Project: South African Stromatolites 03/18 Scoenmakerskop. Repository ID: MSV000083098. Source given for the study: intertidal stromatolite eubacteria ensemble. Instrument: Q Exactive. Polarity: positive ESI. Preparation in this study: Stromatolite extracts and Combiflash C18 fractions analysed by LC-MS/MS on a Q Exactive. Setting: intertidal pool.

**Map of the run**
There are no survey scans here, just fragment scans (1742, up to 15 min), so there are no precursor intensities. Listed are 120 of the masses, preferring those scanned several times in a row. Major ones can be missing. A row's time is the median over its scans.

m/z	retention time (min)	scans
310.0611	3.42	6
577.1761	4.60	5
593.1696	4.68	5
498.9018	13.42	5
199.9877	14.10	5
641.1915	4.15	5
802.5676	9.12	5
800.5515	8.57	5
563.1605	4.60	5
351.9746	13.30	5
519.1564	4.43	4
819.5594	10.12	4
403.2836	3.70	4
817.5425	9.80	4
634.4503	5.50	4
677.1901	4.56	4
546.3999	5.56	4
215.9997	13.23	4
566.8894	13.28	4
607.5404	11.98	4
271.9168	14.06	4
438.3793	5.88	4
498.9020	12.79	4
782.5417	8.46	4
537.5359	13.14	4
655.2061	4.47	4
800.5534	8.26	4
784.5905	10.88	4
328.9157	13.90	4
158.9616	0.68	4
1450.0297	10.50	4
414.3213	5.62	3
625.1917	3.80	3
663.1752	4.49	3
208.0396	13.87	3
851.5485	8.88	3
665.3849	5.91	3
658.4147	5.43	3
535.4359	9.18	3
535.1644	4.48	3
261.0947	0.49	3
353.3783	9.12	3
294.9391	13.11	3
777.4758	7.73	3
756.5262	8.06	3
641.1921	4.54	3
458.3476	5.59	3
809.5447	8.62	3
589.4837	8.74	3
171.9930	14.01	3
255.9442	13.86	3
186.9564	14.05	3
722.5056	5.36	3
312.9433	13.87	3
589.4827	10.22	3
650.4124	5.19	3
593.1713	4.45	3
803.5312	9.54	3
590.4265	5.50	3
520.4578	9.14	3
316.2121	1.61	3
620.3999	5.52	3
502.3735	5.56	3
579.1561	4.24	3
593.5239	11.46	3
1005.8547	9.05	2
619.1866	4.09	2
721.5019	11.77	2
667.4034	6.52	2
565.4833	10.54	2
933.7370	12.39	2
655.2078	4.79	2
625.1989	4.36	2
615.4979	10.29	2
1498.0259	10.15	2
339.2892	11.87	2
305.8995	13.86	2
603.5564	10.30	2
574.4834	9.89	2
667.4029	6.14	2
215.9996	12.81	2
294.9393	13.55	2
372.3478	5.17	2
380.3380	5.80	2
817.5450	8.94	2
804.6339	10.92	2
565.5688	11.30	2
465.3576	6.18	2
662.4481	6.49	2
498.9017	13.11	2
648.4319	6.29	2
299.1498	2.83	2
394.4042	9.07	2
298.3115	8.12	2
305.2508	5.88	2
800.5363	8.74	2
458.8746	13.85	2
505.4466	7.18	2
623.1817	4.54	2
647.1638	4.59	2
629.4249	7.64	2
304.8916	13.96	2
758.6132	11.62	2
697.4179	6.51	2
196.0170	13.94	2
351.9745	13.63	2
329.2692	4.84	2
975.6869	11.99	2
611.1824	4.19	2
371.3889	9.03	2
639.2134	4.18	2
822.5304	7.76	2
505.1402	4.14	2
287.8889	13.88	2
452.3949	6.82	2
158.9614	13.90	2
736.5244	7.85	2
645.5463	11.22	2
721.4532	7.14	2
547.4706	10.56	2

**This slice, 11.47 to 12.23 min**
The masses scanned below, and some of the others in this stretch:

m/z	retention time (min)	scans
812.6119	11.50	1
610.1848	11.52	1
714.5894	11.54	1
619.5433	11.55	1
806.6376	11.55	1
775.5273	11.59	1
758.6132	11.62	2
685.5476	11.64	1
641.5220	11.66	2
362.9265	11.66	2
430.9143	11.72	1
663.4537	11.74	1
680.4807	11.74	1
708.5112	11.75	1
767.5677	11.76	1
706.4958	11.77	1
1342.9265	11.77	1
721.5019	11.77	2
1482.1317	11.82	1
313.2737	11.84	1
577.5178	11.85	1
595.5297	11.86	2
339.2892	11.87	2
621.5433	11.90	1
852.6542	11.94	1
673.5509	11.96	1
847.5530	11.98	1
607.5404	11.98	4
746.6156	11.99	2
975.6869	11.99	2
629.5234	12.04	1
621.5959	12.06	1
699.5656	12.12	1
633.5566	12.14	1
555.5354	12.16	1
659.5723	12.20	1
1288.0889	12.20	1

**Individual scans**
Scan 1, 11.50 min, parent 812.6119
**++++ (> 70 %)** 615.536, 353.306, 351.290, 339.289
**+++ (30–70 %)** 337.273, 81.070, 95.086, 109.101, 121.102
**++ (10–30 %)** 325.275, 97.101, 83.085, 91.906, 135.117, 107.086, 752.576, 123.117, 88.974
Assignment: Low-mass fragments fit 135.117 C10H15+, 123.117 C9H15+, 121.102 C9H13+, 109.101 C8H13+, 107.086 C8H11+, 97.101 C7H13+, 95.086 C7H11+, 83.085 C6H11+, 81.070 C6H9+. No formula scored well. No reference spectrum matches.

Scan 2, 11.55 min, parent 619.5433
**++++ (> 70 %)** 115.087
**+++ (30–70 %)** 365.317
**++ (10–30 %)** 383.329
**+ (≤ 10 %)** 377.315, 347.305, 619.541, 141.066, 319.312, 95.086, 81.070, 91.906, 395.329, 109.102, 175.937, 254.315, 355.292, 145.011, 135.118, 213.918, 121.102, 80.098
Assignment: Low-mass fragments fit 115.087 C5H11N2O+. Candidate ion formulas, none certain: C38H71N2O4+ 0.16. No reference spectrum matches.

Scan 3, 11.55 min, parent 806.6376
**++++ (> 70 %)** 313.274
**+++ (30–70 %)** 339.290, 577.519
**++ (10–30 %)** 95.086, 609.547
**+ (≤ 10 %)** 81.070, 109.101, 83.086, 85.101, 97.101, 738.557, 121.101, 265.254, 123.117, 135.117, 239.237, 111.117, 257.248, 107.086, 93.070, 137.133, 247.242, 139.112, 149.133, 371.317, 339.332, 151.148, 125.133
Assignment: Low-mass fragments fit 109.101 C8H13+, 97.101 C7H13+, 95.086 C7H11+, 85.101 C6H13+, 83.086 C6H11+, 81.070 C6H9+. No formula scored well. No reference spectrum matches.

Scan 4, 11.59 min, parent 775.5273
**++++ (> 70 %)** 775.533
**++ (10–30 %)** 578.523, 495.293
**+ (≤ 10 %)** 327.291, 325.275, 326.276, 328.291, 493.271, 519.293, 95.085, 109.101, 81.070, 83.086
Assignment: Low-mass fragments fit 109.101 C8H13+, 95.085 C7H11+, 83.086 C6H11+, 81.070 C6H9+. No formula scored well. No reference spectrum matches.

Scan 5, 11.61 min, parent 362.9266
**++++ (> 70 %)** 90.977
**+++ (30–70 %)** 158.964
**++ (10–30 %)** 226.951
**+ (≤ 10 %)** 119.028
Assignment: Likely salt cluster ion.

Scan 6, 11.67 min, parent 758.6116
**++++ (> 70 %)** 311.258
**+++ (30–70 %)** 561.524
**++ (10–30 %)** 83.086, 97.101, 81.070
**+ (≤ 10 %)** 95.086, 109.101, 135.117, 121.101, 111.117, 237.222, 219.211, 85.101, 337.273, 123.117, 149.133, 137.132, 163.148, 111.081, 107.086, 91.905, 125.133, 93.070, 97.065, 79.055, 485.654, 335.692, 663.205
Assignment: Low-mass fragments fit 135.117 C10H15+, 121.101 C9H13+, 111.117 C8H15+, 109.101 C8H13+, 97.101 C7H13+, 95.086 C7H11+, 83.086 C6H11+, 81.070 C6H9+. Candidate ion formulas, none certain: C50H80NO4+ 0.11. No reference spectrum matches.

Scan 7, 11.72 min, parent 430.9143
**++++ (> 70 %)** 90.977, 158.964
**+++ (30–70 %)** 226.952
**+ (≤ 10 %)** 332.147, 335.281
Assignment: Likely salt cluster ion.

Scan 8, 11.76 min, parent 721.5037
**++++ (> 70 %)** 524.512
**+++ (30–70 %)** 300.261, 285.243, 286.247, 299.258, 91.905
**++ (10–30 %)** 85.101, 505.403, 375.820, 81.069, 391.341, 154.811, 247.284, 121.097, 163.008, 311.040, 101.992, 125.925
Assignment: Low-mass fragments fit 121.097 C4H13N2O2+, 85.101 C6H13+, 81.069 C6H9+. No formula scored well. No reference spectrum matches.

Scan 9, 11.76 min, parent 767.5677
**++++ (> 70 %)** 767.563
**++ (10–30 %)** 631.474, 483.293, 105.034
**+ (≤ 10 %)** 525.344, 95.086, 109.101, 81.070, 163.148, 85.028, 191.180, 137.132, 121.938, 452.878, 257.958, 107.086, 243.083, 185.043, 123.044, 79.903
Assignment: Low-mass fragments fit 163.148 C12H19+, 109.101 C8H13+, 95.086 C7H11+, 85.028 C4H5O2+, 81.070 C6H9+. No formula scored well. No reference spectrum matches.

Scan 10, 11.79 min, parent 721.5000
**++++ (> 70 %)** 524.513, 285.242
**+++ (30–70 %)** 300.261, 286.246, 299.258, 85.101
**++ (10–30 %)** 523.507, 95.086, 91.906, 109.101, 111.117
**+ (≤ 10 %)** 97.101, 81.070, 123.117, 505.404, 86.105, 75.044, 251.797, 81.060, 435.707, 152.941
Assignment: Low-mass fragments fit 123.117 C9H15+, 111.117 C8H15+, 109.101 C8H13+, 97.101 C7H13+, 95.086 C7H11+, 85.101 C6H13+, 81.070 C6H9+, 75.044 C3H7O2+. No formula scored well. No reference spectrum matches.

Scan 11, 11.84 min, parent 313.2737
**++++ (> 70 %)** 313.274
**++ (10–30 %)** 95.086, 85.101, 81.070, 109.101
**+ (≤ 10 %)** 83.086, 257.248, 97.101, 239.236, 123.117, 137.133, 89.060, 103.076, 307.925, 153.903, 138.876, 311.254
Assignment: Composition C19H37O3+; not identified further.
Peak formulas, by exact mass: 81.070 = C6H9+; 83.086 = C6H11+; 85.101 = C6H13+; 95.086 = C7H11+; 97.101 = C7H13+; 103.076 = C5H11O2+; 109.101 = C8H13+; 123.117 = C9H15+ (loss of C10H22O3); 137.133 = C10H17+ (loss of C9H20O3); 239.236 = C16H31O+ (loss of C3H6O2); 257.248 = C16H33O2+ (loss of C3H4O); 313.274 = C19H37O3+ (precursor)

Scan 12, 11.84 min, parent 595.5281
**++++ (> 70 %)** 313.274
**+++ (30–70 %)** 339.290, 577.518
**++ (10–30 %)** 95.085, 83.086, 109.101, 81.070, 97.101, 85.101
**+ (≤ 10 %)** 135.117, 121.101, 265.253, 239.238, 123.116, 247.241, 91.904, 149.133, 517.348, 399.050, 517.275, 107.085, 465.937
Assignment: C37H71O5+; most likely C37H70O5 as [M+H]+. No structure assigned.
Peak formulas, by exact mass: 81.070 = C6H9+; 83.086 = C6H11+; 85.101 = C6H13+; 95.085 = C7H11+; 97.101 = C7H13+; 109.101 = C8H13+; 121.101 = C9H13+; 123.116 = C9H15+; 135.117 = C10H15+; 149.133 = C11H17+; 239.238 = C16H31O+; 247.241 = C18H31+; 265.253 = C18H33O+; 313.274 = C19H37O3+; 339.290 = C21H39O3+; 577.518 = C37H69O4+ (loss of H2O)

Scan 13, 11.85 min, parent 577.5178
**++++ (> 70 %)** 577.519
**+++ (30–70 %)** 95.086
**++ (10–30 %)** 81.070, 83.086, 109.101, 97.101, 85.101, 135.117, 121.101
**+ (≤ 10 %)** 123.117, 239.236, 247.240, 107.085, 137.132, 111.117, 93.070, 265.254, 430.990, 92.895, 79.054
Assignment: Comes out with scan 12, and the two masses fit one molecule, C37H70O5, as [M+H]+ there and [M+H-H2O]+ here. That would make the ion C37H69O4+.
Peak formulas, by exact mass: 79.054 = C6H7+; 81.070 = C6H9+; 83.086 = C6H11+; 85.101 = C6H13+; 93.070 = C7H9+; 95.086 = C7H11+; 97.101 = C7H13+; 107.085 = C8H11+; 109.101 = C8H13+; 111.117 = C8H15+; 121.101 = C9H13+; 123.117 = C9H15+; 135.117 = C10H15+; 137.132 = C10H17+; 239.236 = C16H31O+; 577.519 = C37H69O4+ (precursor)

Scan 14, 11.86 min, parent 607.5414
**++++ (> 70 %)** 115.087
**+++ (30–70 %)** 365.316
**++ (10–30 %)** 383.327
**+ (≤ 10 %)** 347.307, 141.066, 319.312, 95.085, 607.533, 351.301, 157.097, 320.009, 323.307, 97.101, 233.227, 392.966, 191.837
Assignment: Composition C37H71N2O4+; not identified further. Class: Carboxylic acids and derivatives.
Peak formulas, by exact mass: 115.087 = C5H11N2O+; 141.066 = C6H9N2O2+; 347.307 = C22H39N2O+; 365.316 = C22H41N2O2+; 383.327 = C22H43N2O3+

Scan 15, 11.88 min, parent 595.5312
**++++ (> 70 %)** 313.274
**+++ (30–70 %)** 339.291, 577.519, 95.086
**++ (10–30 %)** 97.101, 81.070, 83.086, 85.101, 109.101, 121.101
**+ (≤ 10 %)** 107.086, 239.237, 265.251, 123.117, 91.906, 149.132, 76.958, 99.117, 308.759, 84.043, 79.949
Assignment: C37H71O5+; most likely C37H70O5 as [M+H]+. No structure assigned.
Peak formulas, by exact mass: 81.070 = C6H9+; 83.086 = C6H11+; 85.101 = C6H13+; 95.086 = C7H11+; 97.101 = C7H13+; 99.117 = C7H15+; 107.086 = C8H11+; 109.101 = C8H13+; 121.101 = C9H13+; 123.117 = C9H15+; 149.132 = C11H17+; 239.237 = C16H31O+; 313.274 = C19H37O3+; 339.291 = C21H39O3+; 577.519 = C37H69O4+ (loss of H2O)

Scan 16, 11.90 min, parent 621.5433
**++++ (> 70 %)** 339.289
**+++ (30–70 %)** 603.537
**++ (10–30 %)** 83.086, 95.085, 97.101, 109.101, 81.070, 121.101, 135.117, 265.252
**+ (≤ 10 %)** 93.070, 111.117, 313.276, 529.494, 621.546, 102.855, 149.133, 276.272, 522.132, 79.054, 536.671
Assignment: C39H72O5, [M+H]+: DG 18:1_18:1 or an isomer (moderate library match). Double-bond positions are not determined.
Peak formulas, by exact mass: 81.070 = C6H9+; 83.086 = C6H11+; 95.085 = C7H11+; 97.101 = C7H13+; 109.101 = C8H13+; 111.117 = C8H15+; 121.101 = C9H13+; 135.117 = C10H15+; 149.133 = C11H17+; 265.252 = C18H33O+; 339.289 = C21H39O3+; 621.546 = C39H73O5+ (precursor)

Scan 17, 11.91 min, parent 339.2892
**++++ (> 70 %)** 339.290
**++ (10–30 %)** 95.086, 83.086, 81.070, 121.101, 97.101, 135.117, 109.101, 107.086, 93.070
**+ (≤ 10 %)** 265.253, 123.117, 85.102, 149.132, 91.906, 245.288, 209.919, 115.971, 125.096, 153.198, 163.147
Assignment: Composition C21H39O3+; not identified further. Class: Glycerolipids.
Peak formulas, by exact mass: 81.070 = C6H9+; 83.086 = C6H11+; 85.102 = C6H13+; 93.070 = C7H9+; 95.086 = C7H11+; 97.101 = C7H13+; 107.086 = C8H11+; 109.101 = C8H13+; 121.101 = C9H13+; 123.117 = C9H15+; 125.096 = C8H13O+; 135.117 = C10H15+; 149.132 = C11H17+ (loss of C10H22O3); 265.253 = C18H33O+ (loss of C3H6O2); 339.290 = C21H39O3+ (precursor)

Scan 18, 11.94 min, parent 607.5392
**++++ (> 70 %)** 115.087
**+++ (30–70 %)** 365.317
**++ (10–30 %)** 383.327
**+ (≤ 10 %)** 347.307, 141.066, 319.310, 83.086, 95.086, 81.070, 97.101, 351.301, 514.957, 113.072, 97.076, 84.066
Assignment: C37H71N2O4+; most likely C37H72N2O5 as [M+H-H2O]+. No structure assigned. Class: Carboxylic acids and derivatives.
Candidates for C37H72N2O5 [M+H-H2O]+, with the chance of each: Ornithine-containing lipid, CC(C)CCCCCCCCCCCC(=O)OC(CCCCCCCCCCCC(C)C)CC(=O)NC(CCCN)C(=O)O, p=13%; none of these, p=87%
Peak formulas, by exact mass: 115.087 = C5H11N2O+; 347.307 = C22H39N2O+; 365.317 = C22H41N2O2+; 383.327 = C22H43N2O3+

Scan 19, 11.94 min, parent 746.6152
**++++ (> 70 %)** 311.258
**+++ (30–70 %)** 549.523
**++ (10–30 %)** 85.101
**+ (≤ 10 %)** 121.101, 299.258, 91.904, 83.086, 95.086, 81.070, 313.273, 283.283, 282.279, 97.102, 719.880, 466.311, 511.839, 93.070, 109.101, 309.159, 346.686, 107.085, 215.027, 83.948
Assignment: Candidate ion formulas, none certain: C42H84NO9+ 0.83. The first would be C42H83NO9 as [M+H]+. Under C42H84NO9+: assigned product ions: 549.523 C36H69O3+, 313.273 C19H37O3+, 311.258 C19H35O3+, 299.258 C18H35O3+, 282.279 C18H36NO+, 121.101 C9H13+, 109.101 C8H13+, 97.102 C7H13+, 95.086 C7H11+, 93.070 C7H9+, 85.101 C6H13+, 83.086 C6H11+, 81.070 C6H9+. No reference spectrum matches.

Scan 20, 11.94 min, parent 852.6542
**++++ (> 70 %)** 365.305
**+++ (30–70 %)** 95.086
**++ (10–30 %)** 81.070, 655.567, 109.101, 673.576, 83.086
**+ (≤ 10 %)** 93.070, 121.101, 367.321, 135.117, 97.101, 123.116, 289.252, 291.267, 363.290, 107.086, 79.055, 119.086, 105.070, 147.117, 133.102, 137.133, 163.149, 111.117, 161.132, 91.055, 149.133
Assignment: [M+NH4]+ of MGDG 20:2_20:2, C49H86O10 (rule-based lipid annotation). Double-bond positions are not determined.
Peak formulas, by exact mass: 79.055 = C6H7+; 81.070 = C6H9+; 83.086 = C6H11+; 93.070 = C7H9+; 95.086 = C7H11+; 97.101 = C7H13+; 107.086 = C8H11+; 109.101 = C8H13+; 121.101 = C9H13+; 123.116 = C9H15+; 135.117 = C10H15+; 291.267 = C20H35O+; 363.290 = C23H39O3+; 365.305 = C23H41O3+; 367.321 = C23H43O3+; 655.567 = C43H75O4+ (loss of C6H15NO6); 673.576 = C43H77O5+ (loss of C6H13NO5)

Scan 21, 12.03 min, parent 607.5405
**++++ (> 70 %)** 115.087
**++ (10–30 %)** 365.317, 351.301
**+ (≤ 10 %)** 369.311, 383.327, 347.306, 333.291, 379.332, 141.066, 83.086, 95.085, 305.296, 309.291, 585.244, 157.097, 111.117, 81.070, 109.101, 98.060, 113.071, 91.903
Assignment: C37H71N2O4+; most likely C37H72N2O5 as [M+H-H2O]+. No structure assigned.
Candidates for C37H72N2O5 [M+H-H2O]+, with the chance of each: Ornithine-containing lipid, CC(C)CCCCCCCCCCCC(=O)OC(CCCCCCCCCCCC(C)C)CC(=O)NC(CCCN)C(=O)O, p=13%; none of these, p=87%
Peak formulas, by exact mass: 115.087 = C5H11N2O+; 333.291 = C21H37N2O+; 347.306 = C22H39N2O+; 351.301 = C21H39N2O2+; 365.317 = C22H41N2O2+; 369.311 = C21H41N2O3+; 383.327 = C22H43N2O3+

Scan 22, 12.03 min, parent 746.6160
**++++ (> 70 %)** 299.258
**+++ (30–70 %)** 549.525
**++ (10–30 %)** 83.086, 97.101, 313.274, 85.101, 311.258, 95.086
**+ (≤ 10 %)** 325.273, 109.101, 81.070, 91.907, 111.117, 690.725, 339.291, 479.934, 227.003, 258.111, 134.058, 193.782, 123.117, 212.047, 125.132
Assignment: Candidate ion formulas, none certain: C42H84NO9+ 0.63. The first would be C42H83NO9 as [M+H]+. Under C42H84NO9+: fragments: 549.525 C36H69O3+, 339.291 C21H39O3+, 313.274 C19H37O3+, 311.258 C19H35O3+, 299.258 C18H35O3+, 111.117 C8H15+, 109.101 C8H13+, 97.101 C7H13+, 95.086 C7H11+, 85.101 C6H13+, 83.086 C6H11+, 81.070 C6H9+. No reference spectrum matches.

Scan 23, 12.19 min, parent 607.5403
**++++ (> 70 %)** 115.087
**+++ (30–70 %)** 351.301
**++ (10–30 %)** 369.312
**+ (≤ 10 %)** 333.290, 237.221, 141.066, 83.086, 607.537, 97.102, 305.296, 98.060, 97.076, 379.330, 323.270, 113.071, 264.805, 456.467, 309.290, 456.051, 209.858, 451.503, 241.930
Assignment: C37H71N2O4+; most likely C37H70N2O4 as [M+H]+. No structure assigned.
Candidates, with the chance of each: CCCCCCCCCCCCCCCC(=O)OC(CCCCCCCCCCCCC)CC(=O)NC1CCCNC1=O as [M+H]+ (in silico), p=11%; CCCCCCCCCCCCCCCC(=O)OC(CCCCCCCCCCCCC)CC(=O)NC(CCCN)C(=O)O as [M+H-H2O]+, p=4%; none of these, p=85%
Peak formulas, by exact mass: 115.087 = C5H11N2O+; 141.066 = C6H9N2O2+; 237.221 = C16H29O+; 333.290 = C21H37N2O+; 351.301 = C21H39N2O2+; 369.312 = C21H41N2O3+; 607.537 = C37H71N2O4+ (precursor)

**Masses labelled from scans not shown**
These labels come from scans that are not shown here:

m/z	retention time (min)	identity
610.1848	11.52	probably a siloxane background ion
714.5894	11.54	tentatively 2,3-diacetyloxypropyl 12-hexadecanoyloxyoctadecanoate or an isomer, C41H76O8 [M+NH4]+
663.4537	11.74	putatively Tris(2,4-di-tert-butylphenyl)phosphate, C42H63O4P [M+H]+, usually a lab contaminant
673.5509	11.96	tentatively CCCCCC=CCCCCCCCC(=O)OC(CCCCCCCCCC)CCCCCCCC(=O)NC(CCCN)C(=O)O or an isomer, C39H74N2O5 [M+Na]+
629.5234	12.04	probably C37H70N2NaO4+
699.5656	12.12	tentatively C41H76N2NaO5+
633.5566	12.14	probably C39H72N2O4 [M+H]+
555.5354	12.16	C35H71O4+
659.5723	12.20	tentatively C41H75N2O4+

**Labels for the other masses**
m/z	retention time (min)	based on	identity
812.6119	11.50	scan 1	not assigned
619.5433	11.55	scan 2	not assigned
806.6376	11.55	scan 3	not assigned
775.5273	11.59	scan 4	not assigned
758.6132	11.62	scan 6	not assigned
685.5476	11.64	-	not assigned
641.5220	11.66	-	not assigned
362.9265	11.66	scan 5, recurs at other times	probably a salt cluster ion (perhaps background, or a peak's tail)
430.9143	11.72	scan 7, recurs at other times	probably a salt cluster ion (perhaps background, or a peak's tail)
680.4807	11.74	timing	probably [M+NH4]+ of the molecule that gives 663.4537 (putatively Tris(2,4-di-tert-butylphenyl)phosphate), usually a lab contaminant
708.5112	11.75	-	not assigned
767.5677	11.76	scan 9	not assigned
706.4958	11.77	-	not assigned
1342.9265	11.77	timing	probably [2M+NH4]+ of the molecule that gives 663.4537 (putatively Tris(2,4-di-tert-butylphenyl)phosphate), usually a lab contaminant
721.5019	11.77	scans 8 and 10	not assigned
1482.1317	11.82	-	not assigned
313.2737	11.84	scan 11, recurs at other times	C19H37O3+ (perhaps background, or a peak's tail)
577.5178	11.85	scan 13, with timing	probably [M+H-H2O]+ of the molecule that gives 595.5297 (C37H70O5)
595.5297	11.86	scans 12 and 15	probably C37H70O5 [M+H]+
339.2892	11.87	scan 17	C21H39O3+
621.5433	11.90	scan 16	tentatively DG 18:1_18:1 or an isomer, C39H72O5 [M+H]+
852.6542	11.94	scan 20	MGDG 20:2_20:2, C49H86O10 [M+NH4]+
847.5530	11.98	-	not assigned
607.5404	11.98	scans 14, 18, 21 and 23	probably C37H72N2O5 [M+H-H2O]+
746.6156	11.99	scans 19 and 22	not assigned
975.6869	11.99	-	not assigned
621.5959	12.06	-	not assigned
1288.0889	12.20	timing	probably [2M+Na]+ of the molecule that gives 633.5566 (C39H72N2O4)

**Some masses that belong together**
- At 11.74 min, 3 masses probably come from one molecule, putatively Tris(2,4-di-tert-butylphenyl)phosphate (C42H63O4P), usually a lab contaminant: 663.4537 [M+H]+, 680.4807 [M+NH4]+ and 1342.9265 [2M+NH4]+.
- At 11.86 min, 2 masses probably come from one molecule, C37H70O5: 595.5297 [M+H]+ and 577.5178 [M+H-H2O]+.
- At 12.14 min, 2 masses probably come from one molecule, C39H72N2O4: 633.5566 [M+H]+ and 1288.0889 [2M+Na]+.